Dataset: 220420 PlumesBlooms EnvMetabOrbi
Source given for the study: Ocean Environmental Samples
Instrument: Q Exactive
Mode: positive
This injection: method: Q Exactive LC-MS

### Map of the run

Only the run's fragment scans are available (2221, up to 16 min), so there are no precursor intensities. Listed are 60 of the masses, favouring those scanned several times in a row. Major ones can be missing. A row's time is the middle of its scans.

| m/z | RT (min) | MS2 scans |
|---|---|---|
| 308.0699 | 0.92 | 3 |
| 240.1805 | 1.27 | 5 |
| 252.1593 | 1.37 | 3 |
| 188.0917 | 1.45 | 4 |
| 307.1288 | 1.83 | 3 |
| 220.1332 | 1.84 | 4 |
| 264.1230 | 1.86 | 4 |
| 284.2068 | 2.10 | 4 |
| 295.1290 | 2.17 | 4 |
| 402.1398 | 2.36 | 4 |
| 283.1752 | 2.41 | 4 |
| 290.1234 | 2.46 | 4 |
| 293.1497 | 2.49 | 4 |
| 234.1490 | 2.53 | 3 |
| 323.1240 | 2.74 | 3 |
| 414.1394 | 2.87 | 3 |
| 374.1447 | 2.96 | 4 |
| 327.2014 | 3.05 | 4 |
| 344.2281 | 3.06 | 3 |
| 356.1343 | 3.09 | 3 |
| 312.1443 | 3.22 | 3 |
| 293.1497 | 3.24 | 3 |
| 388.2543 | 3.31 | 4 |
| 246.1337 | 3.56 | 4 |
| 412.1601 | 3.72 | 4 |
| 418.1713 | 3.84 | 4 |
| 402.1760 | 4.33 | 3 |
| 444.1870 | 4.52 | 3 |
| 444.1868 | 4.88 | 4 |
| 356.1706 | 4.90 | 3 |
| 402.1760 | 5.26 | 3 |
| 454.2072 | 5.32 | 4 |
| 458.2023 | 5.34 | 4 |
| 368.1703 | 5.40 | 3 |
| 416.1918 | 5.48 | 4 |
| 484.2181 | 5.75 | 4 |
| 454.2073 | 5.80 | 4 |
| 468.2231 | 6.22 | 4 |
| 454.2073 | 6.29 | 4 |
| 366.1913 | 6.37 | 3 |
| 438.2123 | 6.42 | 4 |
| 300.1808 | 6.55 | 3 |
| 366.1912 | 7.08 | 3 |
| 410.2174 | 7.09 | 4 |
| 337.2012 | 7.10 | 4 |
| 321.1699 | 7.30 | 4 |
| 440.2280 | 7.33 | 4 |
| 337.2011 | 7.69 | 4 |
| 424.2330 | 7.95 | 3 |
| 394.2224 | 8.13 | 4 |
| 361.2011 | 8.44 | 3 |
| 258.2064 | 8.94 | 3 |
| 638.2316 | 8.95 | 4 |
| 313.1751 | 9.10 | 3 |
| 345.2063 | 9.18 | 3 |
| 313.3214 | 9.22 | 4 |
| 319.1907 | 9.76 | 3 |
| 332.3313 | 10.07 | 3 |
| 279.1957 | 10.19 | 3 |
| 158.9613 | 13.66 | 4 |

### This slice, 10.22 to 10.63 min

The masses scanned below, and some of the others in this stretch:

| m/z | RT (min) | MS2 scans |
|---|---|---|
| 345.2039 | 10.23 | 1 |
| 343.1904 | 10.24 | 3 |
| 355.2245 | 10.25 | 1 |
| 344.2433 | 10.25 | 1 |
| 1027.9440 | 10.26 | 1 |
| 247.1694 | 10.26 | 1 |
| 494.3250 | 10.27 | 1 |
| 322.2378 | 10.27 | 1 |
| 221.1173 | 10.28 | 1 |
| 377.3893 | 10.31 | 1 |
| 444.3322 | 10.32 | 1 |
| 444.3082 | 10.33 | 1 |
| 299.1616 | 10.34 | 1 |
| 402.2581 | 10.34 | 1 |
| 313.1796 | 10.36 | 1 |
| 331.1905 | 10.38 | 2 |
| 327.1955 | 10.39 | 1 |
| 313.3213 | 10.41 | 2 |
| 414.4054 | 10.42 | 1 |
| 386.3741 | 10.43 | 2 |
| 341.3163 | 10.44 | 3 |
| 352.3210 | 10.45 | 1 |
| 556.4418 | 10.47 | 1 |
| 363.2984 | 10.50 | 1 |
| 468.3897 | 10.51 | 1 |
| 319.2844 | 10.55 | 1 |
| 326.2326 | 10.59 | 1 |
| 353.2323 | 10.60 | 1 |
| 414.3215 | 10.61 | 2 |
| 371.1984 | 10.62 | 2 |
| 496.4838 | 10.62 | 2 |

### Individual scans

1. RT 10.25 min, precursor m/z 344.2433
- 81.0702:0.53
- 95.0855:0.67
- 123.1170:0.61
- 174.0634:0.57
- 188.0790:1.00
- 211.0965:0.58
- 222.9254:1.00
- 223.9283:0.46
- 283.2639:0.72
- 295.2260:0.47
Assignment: The ion is C18H34NO5+. This scan alone may not settle the call.

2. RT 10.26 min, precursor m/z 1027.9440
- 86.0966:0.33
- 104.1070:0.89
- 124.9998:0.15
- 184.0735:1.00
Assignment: Fragments with one fitting formula: 104.1070 C5H14NO+, 86.0966 C5H12N+. Possible markers: 104.1070 (choline).

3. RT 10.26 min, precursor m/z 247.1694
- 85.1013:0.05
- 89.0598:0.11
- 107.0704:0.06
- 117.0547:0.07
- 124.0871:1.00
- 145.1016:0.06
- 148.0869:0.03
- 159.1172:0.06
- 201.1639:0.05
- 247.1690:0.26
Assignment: The ion is C16H23O2+.

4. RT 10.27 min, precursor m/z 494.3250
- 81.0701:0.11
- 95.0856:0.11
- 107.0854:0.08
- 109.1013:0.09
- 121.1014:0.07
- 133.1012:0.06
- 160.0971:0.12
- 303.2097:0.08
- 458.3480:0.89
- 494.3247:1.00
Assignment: Losses from the precursor: HCl to 458.3480. Fragments with one fitting formula: 160.0971 C7H14NO3+, 133.1012 C10H13+, 121.1014 C9H13+, 109.1013 C8H13+, 107.0854 C8H11+, 95.0856 C7H11+, 81.0701 C6H9+.

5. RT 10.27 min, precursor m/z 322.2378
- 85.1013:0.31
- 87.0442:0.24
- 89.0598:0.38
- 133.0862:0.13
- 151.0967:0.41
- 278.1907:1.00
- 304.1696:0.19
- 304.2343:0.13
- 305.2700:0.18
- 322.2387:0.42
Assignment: Ion C19H32NO3+, likely [M+NH4]+ of C19H28O3; structure open. Much of the strong signal is not assigned to this ion.

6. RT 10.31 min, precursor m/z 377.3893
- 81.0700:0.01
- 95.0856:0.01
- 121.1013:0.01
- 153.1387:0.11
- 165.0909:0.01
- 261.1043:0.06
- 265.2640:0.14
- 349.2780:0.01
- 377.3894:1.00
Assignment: [M]+ of C25H49N2; best candidate, uncertain: 2-hexyl-1,3-dioctylimidazol-1-ium, CCCCCCCCn1cc[n+](CCCCCCCC)c1CCCCCC. Estimated probability 0.53. Likely class: Azoles.
Peak assignments:
377.3894 = C25H49N2+ precursor
265.2640 = C17H33N2+
153.1387 = C9H17N2+
Structure candidates for C25H49N2 [M]+, most likely first:
2-hexyl-1,3-dioctylimidazol-1-ium, CCCCCCCCn1cc[n+](CCCCCCCC)c1CCCCCC (53%)
other (47%)

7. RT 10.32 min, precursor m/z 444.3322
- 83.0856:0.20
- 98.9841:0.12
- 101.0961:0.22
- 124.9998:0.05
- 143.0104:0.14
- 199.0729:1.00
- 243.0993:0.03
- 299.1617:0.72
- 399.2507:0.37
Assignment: Ion C24H46NO6+, likely [M+NH4]+ of C24H42O6; structure open. Much of the strong signal is not assigned to this ion.

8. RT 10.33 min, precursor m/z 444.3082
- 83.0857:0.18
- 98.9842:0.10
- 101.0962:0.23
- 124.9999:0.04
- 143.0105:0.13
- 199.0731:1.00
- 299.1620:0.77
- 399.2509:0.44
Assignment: Ion C20H47NO7P+, likely [M+NH4]+ of C20H43O7P; structure open. Estimated probability 0.85.
Peak assignments:
399.2509 = C18H40O7P+ (loss of C2H7N)
299.1620 = C12H28O6P+
199.0731 = C6H16O5P+
143.0105 = C2H8O5P+
124.9999 = C2H6O4P+
101.0962 = C6H13O+
98.9842 = H4O4P+
83.0857 = C6H11+
Structure candidates for C20H43O7P [M+NH4]+, most likely first:
CCCCCCOCCOP(=O)(OCCOCCCC)OCCOCCCC (in silico) (10%)
other (90%)

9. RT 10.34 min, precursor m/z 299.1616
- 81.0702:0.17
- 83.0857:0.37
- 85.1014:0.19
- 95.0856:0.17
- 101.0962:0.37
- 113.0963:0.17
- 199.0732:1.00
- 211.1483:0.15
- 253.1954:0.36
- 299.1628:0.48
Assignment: [M+H]+ of C12H27O6P; probably Bis(2-butoxyethyl) hydrogen phosphate, CCCCOCCOP(=O)(O)OCCOCCCC or a near isomer. Estimated probability 0.79. Likely class: Organic phosphoric acids and derivatives.
Peak assignments:
299.1628 = C12H28O6P+ precursor
199.0732 = C6H16O5P+
113.0963 = C7H13O+
101.0962 = C6H13O+
95.0856 = C7H11+
85.1014 = C6H13+
83.0857 = C6H11+
81.0702 = C6H9+
Structure candidates for C12H27O6P [M+H]+, most likely first:
Bis(2-butoxyethyl) hydrogen phosphate, CCCCOCCOP(=O)(O)OCCOCCCC (29%)
other (71%)

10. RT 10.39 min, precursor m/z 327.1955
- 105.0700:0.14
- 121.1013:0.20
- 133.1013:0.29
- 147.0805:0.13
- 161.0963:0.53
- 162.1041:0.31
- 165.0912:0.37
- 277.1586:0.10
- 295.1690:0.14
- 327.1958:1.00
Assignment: The ion is C21H27O3+. Estimated probability 1.00.
Peak assignments:
327.1958 = C21H27O3+ precursor
295.1690 = C20H23O2+ (loss of CH4O)
277.1586 = C20H21O+
165.0912 = C10H13O2+
162.1041 = C11H14O+•
161.0963 = C11H13O+
147.0805 = C10H11O+
133.1013 = C10H13+
121.1013 = C9H13+
105.0700 = C8H9+

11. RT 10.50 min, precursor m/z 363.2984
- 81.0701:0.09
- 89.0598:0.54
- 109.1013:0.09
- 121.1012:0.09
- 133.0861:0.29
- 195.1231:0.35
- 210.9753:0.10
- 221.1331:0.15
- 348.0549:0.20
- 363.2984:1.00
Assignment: Ion C20H40N2NaO2+, likely [M+Na]+ of C20H40N2O2; structure open. Another ion of the same compound would help confirm this. Estimated probability 0.91.
Peak assignments:
363.2984 = C20H40N2NaO2+ precursor
121.1012 = C9H13+
109.1013 = C8H13+
81.0701 = C6H9+

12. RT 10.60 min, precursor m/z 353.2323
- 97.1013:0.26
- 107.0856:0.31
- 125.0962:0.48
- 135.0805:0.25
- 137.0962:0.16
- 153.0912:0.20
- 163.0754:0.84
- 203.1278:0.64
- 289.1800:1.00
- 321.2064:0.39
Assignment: The ion is C20H33O5+. Estimated probability 1.00. Likely class: Fatty Acyls.
Peak assignments:
321.2064 = C19H29O4+ (loss of CH4O)
289.1800 = C18H25O3+
203.1278 = C10H19O4+
163.0754 = C10H11O2+
153.0912 = C9H13O2+
137.0962 = C9H13O+
135.0805 = C9H11O+
125.0962 = C8H13O+
107.0856 = C8H11+
97.1013 = C7H13+

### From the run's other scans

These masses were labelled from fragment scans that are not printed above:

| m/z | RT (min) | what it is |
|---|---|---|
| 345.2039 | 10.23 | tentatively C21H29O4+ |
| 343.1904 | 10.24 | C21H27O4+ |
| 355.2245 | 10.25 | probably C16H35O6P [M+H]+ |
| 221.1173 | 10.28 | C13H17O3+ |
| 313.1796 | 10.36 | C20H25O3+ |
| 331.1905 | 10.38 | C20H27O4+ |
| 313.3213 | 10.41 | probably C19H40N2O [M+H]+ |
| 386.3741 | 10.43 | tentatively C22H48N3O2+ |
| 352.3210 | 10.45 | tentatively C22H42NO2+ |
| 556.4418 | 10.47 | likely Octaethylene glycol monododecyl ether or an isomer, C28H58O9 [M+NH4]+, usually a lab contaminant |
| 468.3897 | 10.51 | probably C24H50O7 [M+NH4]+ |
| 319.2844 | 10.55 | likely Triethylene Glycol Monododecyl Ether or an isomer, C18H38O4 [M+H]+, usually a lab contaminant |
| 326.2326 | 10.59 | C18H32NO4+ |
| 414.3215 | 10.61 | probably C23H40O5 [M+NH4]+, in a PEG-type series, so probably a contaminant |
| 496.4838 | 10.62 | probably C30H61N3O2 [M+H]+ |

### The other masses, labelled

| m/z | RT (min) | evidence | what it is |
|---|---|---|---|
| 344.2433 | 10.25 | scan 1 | probably C18H34NO5+ |
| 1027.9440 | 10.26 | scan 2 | unknown |
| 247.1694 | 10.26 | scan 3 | probably C16H23O2+ |
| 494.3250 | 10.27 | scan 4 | unknown |
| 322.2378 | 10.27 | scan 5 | probably C19H28O3 [M+NH4]+ (the spectrum may be mixed) |
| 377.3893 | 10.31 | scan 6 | tentatively 2-hexyl-1,3-dioctylimidazol-1-ium, C25H49N2 [M]+ |
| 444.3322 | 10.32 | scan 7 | probably C24H42O6 [M+NH4]+ (the spectrum may be mixed) |
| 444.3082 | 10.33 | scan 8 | probably C20H43O7P [M+NH4]+ |
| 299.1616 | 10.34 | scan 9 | likely Bis(2-butoxyethyl) hydrogen phosphate or an isomer, C12H27O6P [M+H]+, usually a lab contaminant |
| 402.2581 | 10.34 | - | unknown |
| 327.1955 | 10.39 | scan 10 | C21H27O3+ |
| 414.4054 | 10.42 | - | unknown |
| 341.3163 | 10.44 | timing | probably [M+H]+ of the molecule that gives 363.2984 (C20H40N2O2) |
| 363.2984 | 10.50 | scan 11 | probably C20H40N2O2 [M+Na]+ |
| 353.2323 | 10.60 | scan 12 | C20H33O5+ |
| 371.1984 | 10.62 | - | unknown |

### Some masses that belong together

- At 10.50 min, 2 masses probably come from one molecule, C20H40N2O2: 363.2984 [M+Na]+ and 341.3163 [M+H]+.